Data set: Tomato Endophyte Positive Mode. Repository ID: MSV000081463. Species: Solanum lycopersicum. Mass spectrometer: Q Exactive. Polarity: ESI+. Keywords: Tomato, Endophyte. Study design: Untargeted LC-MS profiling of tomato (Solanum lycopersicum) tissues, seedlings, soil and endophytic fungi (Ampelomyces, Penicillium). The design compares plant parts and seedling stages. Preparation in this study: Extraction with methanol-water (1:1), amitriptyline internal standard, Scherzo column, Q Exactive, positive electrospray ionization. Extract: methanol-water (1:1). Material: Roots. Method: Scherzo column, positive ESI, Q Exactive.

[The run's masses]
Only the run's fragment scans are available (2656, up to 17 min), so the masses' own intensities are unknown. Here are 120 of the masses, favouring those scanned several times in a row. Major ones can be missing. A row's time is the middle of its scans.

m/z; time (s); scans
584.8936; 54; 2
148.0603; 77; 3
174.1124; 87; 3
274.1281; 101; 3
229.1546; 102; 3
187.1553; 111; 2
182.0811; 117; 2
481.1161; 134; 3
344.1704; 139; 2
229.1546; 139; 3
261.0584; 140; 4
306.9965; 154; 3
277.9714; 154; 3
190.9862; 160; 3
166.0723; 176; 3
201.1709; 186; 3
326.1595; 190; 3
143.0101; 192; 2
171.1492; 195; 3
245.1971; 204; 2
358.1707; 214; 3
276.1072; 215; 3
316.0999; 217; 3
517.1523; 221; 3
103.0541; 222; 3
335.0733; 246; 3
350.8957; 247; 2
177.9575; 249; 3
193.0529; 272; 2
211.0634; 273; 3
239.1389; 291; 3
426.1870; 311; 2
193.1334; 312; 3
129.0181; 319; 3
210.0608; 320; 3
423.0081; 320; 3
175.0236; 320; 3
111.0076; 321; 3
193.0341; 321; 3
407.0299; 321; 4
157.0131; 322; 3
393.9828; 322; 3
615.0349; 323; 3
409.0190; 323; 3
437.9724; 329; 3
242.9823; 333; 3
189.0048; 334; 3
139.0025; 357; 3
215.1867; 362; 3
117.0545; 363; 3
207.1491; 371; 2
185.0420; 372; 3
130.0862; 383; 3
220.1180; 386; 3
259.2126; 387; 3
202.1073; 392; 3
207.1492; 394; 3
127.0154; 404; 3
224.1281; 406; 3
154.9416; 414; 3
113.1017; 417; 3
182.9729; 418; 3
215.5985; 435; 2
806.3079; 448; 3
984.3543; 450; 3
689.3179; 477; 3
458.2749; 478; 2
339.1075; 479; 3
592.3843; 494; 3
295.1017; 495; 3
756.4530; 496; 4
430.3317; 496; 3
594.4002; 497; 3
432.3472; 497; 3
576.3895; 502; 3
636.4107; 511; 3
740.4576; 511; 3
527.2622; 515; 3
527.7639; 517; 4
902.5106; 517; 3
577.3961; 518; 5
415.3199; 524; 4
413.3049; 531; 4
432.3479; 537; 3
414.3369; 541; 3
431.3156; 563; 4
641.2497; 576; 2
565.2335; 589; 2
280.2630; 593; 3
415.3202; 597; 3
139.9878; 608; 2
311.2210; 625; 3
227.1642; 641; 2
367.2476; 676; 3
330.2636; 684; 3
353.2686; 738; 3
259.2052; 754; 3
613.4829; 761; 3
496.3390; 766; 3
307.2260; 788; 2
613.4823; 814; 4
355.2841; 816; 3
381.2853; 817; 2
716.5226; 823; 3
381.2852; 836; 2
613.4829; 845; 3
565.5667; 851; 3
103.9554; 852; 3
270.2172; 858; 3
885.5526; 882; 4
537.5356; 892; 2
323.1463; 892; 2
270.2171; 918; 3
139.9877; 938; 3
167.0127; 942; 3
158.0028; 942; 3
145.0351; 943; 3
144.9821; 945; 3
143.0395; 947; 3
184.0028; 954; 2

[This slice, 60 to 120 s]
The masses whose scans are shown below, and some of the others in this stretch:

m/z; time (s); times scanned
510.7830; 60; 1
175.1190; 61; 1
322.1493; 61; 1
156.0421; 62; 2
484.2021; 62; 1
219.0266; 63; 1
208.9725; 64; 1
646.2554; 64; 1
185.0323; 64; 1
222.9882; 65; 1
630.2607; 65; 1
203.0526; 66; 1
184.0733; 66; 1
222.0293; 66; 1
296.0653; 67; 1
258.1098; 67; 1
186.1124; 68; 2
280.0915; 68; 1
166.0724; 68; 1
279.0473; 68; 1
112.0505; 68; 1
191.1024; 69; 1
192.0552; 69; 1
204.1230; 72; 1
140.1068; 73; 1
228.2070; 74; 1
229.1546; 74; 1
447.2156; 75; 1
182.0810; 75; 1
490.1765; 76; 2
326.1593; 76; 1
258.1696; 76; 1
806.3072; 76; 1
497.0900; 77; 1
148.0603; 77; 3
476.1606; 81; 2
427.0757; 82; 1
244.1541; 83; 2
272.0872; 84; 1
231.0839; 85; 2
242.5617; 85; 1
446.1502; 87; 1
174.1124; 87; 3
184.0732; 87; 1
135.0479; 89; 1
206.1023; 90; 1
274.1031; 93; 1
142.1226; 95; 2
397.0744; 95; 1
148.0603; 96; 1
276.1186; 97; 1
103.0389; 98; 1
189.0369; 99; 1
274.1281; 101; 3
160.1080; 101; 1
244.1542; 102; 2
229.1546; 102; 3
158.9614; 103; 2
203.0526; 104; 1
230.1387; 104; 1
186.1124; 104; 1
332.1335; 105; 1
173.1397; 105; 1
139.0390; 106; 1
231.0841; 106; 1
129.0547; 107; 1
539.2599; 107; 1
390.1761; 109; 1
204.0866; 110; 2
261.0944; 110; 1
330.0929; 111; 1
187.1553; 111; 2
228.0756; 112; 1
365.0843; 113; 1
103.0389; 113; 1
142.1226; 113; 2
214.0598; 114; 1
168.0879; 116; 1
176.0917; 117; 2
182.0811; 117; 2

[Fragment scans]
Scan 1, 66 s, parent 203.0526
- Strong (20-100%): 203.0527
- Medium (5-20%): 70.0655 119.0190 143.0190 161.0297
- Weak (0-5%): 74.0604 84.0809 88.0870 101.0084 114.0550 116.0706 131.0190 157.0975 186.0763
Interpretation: Unassigned.

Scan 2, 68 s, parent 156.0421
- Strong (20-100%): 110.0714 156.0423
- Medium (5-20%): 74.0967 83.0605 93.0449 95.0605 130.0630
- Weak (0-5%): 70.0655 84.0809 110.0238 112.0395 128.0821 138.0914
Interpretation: Small ions: 93.0449 C5H5N2+.

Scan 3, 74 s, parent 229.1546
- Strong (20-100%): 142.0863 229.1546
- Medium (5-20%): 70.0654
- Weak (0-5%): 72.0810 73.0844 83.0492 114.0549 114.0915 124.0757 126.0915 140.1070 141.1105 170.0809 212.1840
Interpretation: [M]+ of C11H21N2O3, probably Tmap, CC(C(=O)N1CCCC1C(=O)[O-])[N+](C)(C)C.
Annotated peaks: 229.1546 precursor; 170.0809 C8H12NO3+; 142.0863 C7H12NO2+; 140.1070 C8H14NO+; 124.0757 C7H10NO+; 114.0915 C6H12NO+; 114.0549 C5H8NO2+; 83.0492 C5H7O+; 72.0810 C4H10N+; 70.0654 C4H8N+ pyrrolinium (proline/pyrrolidine immonium)
Ranked candidates for C11H20N2O3 [M]+: Tmap, CC(C(=O)N1CCCC1C(=O)[O-])[N+](C)(C)C: 0.70; none of these: 0.30

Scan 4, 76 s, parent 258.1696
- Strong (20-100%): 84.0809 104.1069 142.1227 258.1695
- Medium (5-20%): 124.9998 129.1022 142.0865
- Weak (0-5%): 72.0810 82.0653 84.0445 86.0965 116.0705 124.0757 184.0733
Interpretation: Ion C13H24NO4+, likely [M+H]+ of C13H23NO4; structure open. This scan alone may not settle the call.
Annotated peaks: 258.1695 precursor; 142.1227 C8H16NO+; 142.0865 C7H12NO2+; 104.1069 C5H14NO+; 86.0965 C5H12N+; 84.0809 C5H10N+; 82.0653 C5H8N+; 72.0810 C4H10N+
Ranked candidates for C13H23NO4 [M+H]+: 4-oxo-4-(2,2,6,6-tetramethylpiperidin-4-yl)oxybutanoic acid, CC1(C)CC(OC(=O)CCC(=O)O)CC(C)(C)N1: 0.40; none of these: 0.60

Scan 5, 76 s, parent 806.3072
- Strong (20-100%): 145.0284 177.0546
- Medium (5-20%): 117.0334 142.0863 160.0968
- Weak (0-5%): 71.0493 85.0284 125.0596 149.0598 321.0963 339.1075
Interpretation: Ion formula probably C35H52NO20+.
Annotated peaks: 339.1075 C16H19O8+; 177.0546 C10H9O3+; 160.0968 C7H14NO3+; 145.0284 C9H5O2+; 142.0863 C7H12NO2+; 125.0596 C7H9O2+; 117.0334 C8H5O+; 85.0284 C4H5O2+

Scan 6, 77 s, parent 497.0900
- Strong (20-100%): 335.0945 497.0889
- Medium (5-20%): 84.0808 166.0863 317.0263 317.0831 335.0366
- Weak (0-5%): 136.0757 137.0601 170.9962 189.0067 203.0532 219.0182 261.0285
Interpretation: Mass differences fit C6H10O5 to 335.0366, C6H12O6 to 317.0263. Small ions: 136.0757 C8H10NO+, 84.0808 C5H10N+. Possible markers: 84.0808 (lysine or pipecolate immonium).

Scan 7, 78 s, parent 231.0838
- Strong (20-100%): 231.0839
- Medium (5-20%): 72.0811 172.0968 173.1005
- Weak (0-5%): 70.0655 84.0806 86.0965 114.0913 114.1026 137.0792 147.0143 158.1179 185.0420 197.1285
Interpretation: Mass differences fit C2H6O to 185.0420. Small ions: 84.0806 C5H10N+, 72.0811 C4H10N+, 70.0655 C4H8N+. Possible markers: 84.0806 (lysine or pipecolate immonium).

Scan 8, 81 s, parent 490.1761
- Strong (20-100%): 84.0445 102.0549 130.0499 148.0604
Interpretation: Probably not a sample metabolite as such: magnesium adduct ion, MgC17H30N4O11+.

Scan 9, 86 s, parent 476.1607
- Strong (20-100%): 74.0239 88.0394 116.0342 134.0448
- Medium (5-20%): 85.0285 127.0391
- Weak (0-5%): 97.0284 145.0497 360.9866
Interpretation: Small ions: 127.0391 C6H7O3+, 116.0342 C4H6NO3+, 88.0394 C3H6NO2+, 85.0285 C4H5O2+, 74.0239 C2H4NO2+.

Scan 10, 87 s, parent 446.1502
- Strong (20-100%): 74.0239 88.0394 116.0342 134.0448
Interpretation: Small ions: 116.0342 C4H6NO3+, 88.0394 C3H6NO2+, 74.0239 C2H4NO2+.

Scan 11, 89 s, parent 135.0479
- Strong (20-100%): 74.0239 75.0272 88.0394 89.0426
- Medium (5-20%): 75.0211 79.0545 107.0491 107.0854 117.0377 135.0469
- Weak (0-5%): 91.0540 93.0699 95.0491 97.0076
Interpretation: Composition C4H8NO4+; not identified further. What was isolated is the M+1 isotope of that ion.

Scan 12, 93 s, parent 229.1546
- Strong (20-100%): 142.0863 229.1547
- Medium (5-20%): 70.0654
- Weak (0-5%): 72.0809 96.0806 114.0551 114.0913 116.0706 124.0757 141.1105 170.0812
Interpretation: Tentatively Tmap, CC(C(=O)N1CCCC1C(=O)[O-])[N+](C)(C)C (C11H21N2O3, [M]+).
Annotated peaks: 229.1547 precursor; 170.0812 C8H12NO3+; 142.0863 C7H12NO2+; 124.0757 C7H10NO+; 114.0551 C5H8NO2+; 70.0654 C4H8N+
Ranked candidates for C11H20N2O3 [M]+: Tmap, CC(C(=O)N1CCCC1C(=O)[O-])[N+](C)(C)C: 0.69; none of these: 0.31

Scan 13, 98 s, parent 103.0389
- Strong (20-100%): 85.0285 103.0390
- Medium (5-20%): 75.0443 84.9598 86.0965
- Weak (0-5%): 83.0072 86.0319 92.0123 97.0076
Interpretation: Mass differences fit H2O to 85.0285, CO to 75.0443. Small ions: 85.0285 C4H5O2+, 75.0443 C3H7O2+.

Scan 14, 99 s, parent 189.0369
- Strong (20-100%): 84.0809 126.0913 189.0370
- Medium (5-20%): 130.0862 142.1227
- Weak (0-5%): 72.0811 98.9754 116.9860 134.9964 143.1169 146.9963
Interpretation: Not annotated.

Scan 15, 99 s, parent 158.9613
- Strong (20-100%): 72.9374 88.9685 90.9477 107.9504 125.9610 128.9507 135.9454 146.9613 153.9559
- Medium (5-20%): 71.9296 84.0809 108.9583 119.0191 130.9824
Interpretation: Reads as salt cluster ion.

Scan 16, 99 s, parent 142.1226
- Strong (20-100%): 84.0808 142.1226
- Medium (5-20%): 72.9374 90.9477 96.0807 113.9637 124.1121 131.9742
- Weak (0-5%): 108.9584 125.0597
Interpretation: Ion C8H16NO+, likely [M+H]+ of C8H15NO; structure open.
Annotated peaks: 142.1226 precursor; 124.1121 C8H14N+; 96.0807 C6H10N+; 84.0808 C5H10N+
Ranked candidates for C8H15NO [M+H]+: Hygrine, CC(=O)CC1CCCN1C: 0.25; Pelletierine, CC(=O)CC1CCCCN1: 0.10; none of these: 0.65

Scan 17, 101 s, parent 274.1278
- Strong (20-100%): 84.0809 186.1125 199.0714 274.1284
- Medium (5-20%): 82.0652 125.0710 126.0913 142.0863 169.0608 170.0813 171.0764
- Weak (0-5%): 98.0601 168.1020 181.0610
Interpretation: Ion formula probably C12H20NO6+.
Annotated peaks: 274.1284 precursor; 186.1125 C9H16NO3+; 170.0813 C8H12NO3+; 168.1020 C9H14NO2+; 142.0863 C7H12NO2+; 126.0913 C7H12NO+; 84.0809 C5H10N+; 82.0652 C5H8N+

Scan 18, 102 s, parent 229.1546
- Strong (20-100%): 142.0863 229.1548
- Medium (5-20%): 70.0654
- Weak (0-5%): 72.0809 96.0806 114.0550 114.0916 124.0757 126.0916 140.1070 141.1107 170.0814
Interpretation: Tentatively Tmap, CC(C(=O)N1CCCC1C(=O)[O-])[N+](C)(C)C (C11H21N2O3, [M]+).
Annotated peaks: 229.1548 precursor; 170.0814 C8H12NO3+; 142.0863 C7H12NO2+; 124.0757 C7H10NO+; 114.0916 C6H12NO+; 114.0550 C5H8NO2+; 70.0654 C4H8N+
Ranked candidates for C11H20N2O3 [M]+: Tmap, CC(C(=O)N1CCCC1C(=O)[O-])[N+](C)(C)C: 0.69; none of these: 0.31

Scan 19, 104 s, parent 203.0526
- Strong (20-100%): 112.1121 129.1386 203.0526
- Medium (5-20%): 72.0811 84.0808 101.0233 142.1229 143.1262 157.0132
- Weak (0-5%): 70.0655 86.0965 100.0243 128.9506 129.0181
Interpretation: Not annotated.

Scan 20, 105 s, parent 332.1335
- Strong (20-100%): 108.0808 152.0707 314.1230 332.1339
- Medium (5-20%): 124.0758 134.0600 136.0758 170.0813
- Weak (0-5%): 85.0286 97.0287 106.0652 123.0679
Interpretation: Tentatively Pyridoxine + O-Hex, Cc1ncc(COC2OC(CO)C(O)C(O)C2O)c(CO)c1O or a related isomer (C14H21NO8, [M+H]+).
Annotated peaks: 332.1339 precursor; 314.1230 C14H20NO7+; 170.0813 C8H12NO3+; 152.0707 C8H10NO2+; 136.0758 C8H10NO+; 134.0600 C8H8NO+; 124.0758 C7H10NO+; 108.0808 C7H10N+; 85.0286 C4H5O2+
Ranked candidates for C14H21NO8 [M+H]+: Pyridoxine + O-Hex, Cc1ncc(COC2OC(CO)C(O)C(O)C2O)c(CO)c1O: 0.24; Cc1ncc(COCC2OC(O)C(O)C(O)C2O)c(CO)c1O: 0.06; Cc1ncc(COC2(CO)OC(CO)C(O)C2O)c(CO)c1O: 0.04; none of these: 0.66

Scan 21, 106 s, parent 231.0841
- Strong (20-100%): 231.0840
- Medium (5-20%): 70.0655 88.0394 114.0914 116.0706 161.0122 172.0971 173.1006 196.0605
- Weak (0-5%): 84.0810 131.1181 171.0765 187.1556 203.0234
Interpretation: Small ions: 171.0765 C7H11N2O3+, 88.0394 C3H6NO2+, 84.0810 C5H10N+, 70.0655 C4H8N+. Possible markers: 84.0810 (lysine or pipecolate immonium), 70.0655 (proline immonium).

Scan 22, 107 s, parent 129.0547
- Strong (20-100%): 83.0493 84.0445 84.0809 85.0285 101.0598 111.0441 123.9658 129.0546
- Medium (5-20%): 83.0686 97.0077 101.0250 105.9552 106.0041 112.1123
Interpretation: Mass differences fit H2O to 111.0441, CO to 101.0598, CH2O2 to 83.0493. Small ions: 111.0441 C6H7O2+, 101.0598 C5H9O2+, 85.0285 C4H5O2+, 84.0445 C4H6NO+, 83.0493 C5H7O+. Possible markers: 84.0445 (glutamate or glutamine fragment).

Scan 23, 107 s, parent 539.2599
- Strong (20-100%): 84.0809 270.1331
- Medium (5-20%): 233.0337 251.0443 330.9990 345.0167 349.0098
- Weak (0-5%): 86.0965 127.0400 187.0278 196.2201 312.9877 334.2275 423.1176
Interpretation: Possibly a dimer of the ion at 270.1331. Small ions: 84.0809 C5H10N+. Possible markers: 84.0809 (lysine or pipecolate immonium). Ranked ion formulas (unconfirmed): C26H39N2O10+, score 0.14.

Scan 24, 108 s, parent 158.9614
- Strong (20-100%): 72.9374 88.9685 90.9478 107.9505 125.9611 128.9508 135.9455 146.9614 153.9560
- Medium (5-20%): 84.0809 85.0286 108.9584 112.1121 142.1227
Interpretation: Reads as salt cluster ion.

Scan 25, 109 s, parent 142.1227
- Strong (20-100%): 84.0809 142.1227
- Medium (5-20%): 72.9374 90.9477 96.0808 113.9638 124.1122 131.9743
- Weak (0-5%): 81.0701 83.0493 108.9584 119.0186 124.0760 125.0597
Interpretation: Ion C8H16NO+, likely [M+H]+ of C8H15NO; structure open.
Annotated peaks: 142.1227 precursor; 124.1122 C8H14N+; 96.0808 C6H10N+; 84.0809 C5H10N+
Ranked candidates for C8H15NO [M+H]+: Hygrine, CC(=O)CC1CCCN1C: 0.25; Pelletierine, CC(=O)CC1CCCCN1: 0.10; none of these: 0.65

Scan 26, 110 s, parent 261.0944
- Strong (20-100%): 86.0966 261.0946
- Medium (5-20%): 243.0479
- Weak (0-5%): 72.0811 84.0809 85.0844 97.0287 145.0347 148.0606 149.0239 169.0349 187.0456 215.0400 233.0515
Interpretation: Small ions: 86.0966 C5H12N+, 84.0809 C5H10N+, 72.0811 C4H10N+. Possible markers: 86.0966 (leucine or isoleucine immonium), 84.0809 (lysine or pipecolate immonium).

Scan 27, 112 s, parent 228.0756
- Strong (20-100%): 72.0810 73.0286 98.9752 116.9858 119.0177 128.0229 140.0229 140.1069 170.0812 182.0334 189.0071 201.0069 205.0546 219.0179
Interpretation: Probably not a sample metabolite as such: calcium adduct ion, CaC6H17N2O3Na+.

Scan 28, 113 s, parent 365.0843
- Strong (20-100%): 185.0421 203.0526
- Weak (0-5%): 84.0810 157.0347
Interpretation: Tentatively Caffeic acid hexoside, O=C(C=Cc1ccc(O)c(O)c1)OC1OC(CO)C(O)C(O)C1O or a related isomer (C15H18O9, [M+Na]+).
Annotated peaks: 203.0526 C6H12NaO6+; 185.0421 C6H10NaO5+
Ranked candidates for C15H18O9 [M+Na]+: Caffeic acid hexoside, O=C(C=Cc1ccc(O)c(O)c1)OC1OC(CO)C(O)C(O)C1O: 0.09; O=CC(OC(=O)C=Cc1ccc(O)c(O)c1)C(O)C(O)C(O)CO: 0.04; none of these: 0.87

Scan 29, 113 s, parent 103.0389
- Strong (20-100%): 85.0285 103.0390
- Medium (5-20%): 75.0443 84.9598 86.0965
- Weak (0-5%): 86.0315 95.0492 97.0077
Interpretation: Mass differences fit H2O to 85.0285, CO to 75.0443. Small ions: 85.0285 C4H5O2+, 75.0443 C3H7O2+.

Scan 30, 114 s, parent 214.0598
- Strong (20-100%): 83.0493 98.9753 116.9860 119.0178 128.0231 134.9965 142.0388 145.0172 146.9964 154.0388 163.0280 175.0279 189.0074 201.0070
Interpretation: Mass differences fit C2H4O2 to 154.0388. Small ions: 83.0493 C5H7O+.

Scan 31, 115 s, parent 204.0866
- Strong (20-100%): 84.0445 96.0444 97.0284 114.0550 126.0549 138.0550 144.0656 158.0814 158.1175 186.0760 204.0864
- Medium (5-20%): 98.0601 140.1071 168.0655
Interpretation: Likely N-acetylglucosamine, CC(=O)NC1C(O)OC(CO)C(O)C1O or a close isomer (C8H15NO6, [M+H-H2O]+).
Annotated peaks: 204.0864 precursor; 186.0760 C8H12NO4+; 168.0655 C8H10NO3+; 158.0814 C7H12NO3+; 144.0656 C6H10NO3+; 138.0550 C7H8NO2+; 126.0549 C6H8NO2+; 114.0550 C5H8NO2+; 98.0601 C5H8NO+; 97.0284 C5H5O2+; 96.0444 C5H6NO+; 84.0445 C4H6NO+
Ranked candidates: N-acetylglucosamine, CC(=O)NC1C(O)OC(CO)C(O)C1O as [M+H-H2O]+: 0.37; N-Acetyl-D-Mannosamine, CC(=O)NC(C=O)C(O)C(O)C(O)CO as [M+H-H2O]+: 0.08; CC1=NC2C(O1)OC(CO)C(O)C2O as [M+H]+: 0.05; CC(=O)NC1C(O)C(O)OC(CO)C1O as [M+H-H2O]+: 0.03; none of these: 0.47

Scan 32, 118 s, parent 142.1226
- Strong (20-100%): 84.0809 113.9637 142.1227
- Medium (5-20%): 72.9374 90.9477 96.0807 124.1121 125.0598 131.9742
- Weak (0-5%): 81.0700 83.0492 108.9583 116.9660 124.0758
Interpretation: Ion C8H16NO+, likely [M+H]+ of C8H15NO; structure open.
Annotated peaks: 142.1227 precursor; 124.1121 C8H14N+; 96.0807 C6H10N+; 84.0809 C5H10N+; 81.0700 C6H9+
Ranked candidates for C8H15NO [M+H]+: Hygrine, CC(=O)CC1CCCN1C: 0.25; Pelletierine, CC(=O)CC1CCCCN1: 0.10; none of these: 0.65

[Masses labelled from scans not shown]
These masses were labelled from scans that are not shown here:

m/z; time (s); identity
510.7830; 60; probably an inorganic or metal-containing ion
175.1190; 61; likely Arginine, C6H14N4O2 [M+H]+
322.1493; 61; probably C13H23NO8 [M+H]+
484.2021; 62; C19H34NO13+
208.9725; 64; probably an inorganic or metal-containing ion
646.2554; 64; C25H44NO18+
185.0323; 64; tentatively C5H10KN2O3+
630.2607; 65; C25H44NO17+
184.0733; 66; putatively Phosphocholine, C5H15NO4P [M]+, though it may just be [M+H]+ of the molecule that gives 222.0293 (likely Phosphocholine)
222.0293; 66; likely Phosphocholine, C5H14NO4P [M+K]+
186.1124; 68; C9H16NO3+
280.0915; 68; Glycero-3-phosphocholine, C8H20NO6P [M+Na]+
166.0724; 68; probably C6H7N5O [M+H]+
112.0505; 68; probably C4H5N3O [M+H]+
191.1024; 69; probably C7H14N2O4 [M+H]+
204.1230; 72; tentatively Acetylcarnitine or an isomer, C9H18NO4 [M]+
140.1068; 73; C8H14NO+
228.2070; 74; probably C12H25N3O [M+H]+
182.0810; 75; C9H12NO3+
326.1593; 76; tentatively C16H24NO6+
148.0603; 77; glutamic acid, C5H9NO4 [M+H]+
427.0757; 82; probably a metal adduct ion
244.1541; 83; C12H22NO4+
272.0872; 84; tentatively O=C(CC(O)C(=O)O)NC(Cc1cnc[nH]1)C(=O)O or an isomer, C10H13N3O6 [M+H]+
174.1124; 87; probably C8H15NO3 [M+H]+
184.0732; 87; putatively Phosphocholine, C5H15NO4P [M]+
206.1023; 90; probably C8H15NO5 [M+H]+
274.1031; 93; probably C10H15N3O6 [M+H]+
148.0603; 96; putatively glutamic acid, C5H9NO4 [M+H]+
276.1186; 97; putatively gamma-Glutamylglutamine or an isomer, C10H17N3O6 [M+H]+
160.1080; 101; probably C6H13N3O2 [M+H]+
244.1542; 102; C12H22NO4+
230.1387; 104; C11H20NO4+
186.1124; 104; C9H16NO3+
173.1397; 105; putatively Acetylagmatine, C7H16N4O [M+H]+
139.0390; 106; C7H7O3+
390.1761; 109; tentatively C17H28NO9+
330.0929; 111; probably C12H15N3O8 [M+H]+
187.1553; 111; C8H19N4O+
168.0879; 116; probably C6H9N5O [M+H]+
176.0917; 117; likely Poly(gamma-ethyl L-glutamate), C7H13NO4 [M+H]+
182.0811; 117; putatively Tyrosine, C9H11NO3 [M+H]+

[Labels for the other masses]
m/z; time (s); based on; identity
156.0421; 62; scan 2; not assigned
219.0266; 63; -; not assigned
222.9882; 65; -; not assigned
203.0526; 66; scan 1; not assigned
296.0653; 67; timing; probably [M+K]+ of the molecule that gives 280.0915 (Glycero-3-phosphocholine)
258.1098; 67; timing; probably [M+H]+ of the molecule that gives 280.0915 (Glycero-3-phosphocholine)
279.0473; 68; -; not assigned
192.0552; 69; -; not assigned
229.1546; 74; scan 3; likely Tmap, C11H21N2O3 [M]+
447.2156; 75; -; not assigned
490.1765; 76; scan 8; probably a magnesium adduct ion
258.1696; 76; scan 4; probably C13H23NO4 [M+H]+
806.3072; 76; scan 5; tentatively C35H52NO20+
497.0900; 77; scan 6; not assigned
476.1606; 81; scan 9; not assigned
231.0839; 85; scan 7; not assigned
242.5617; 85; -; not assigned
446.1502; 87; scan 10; not assigned
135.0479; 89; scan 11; perhaps an isotope peak of C4H8NO4+
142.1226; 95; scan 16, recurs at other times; probably C8H15NO [M+H]+ (perhaps background, or a peak's tail)
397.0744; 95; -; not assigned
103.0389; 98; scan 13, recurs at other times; not assigned (perhaps background, or a peak's tail)
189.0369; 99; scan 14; not assigned
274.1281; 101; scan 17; tentatively C12H20NO6+
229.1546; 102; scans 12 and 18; tentatively Tmap, C11H21N2O3 [M]+
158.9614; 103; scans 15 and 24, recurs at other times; probably a salt cluster ion (perhaps background, or a peak's tail)
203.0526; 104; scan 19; not assigned
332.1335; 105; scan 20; tentatively Pyridoxine + O-Hex or an isomer, C14H21NO8 [M+H]+
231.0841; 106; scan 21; not assigned
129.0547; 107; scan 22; not assigned
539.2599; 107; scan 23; not assigned
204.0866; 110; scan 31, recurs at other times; likely N-acetylglucosamine or an isomer, C8H15NO6 [M+H-H2O]+ (perhaps background, or a peak's tail)
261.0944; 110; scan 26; not assigned
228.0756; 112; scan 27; probably a calcium adduct ion
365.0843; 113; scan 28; tentatively Caffeic acid hexoside or an isomer, C15H18O9 [M+Na]+
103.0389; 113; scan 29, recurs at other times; not assigned (perhaps background, or a peak's tail)
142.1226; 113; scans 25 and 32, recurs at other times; probably C8H15NO [M+H]+ (perhaps background, or a peak's tail)
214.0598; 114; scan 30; not assigned

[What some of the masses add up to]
- At 68 s, 3 masses probably come from one molecule, Glycero-3-phosphocholine (C8H20NO6P): 280.0915 [M+Na]+, 258.1098 [M+H]+ and 296.0653 [M+K]+.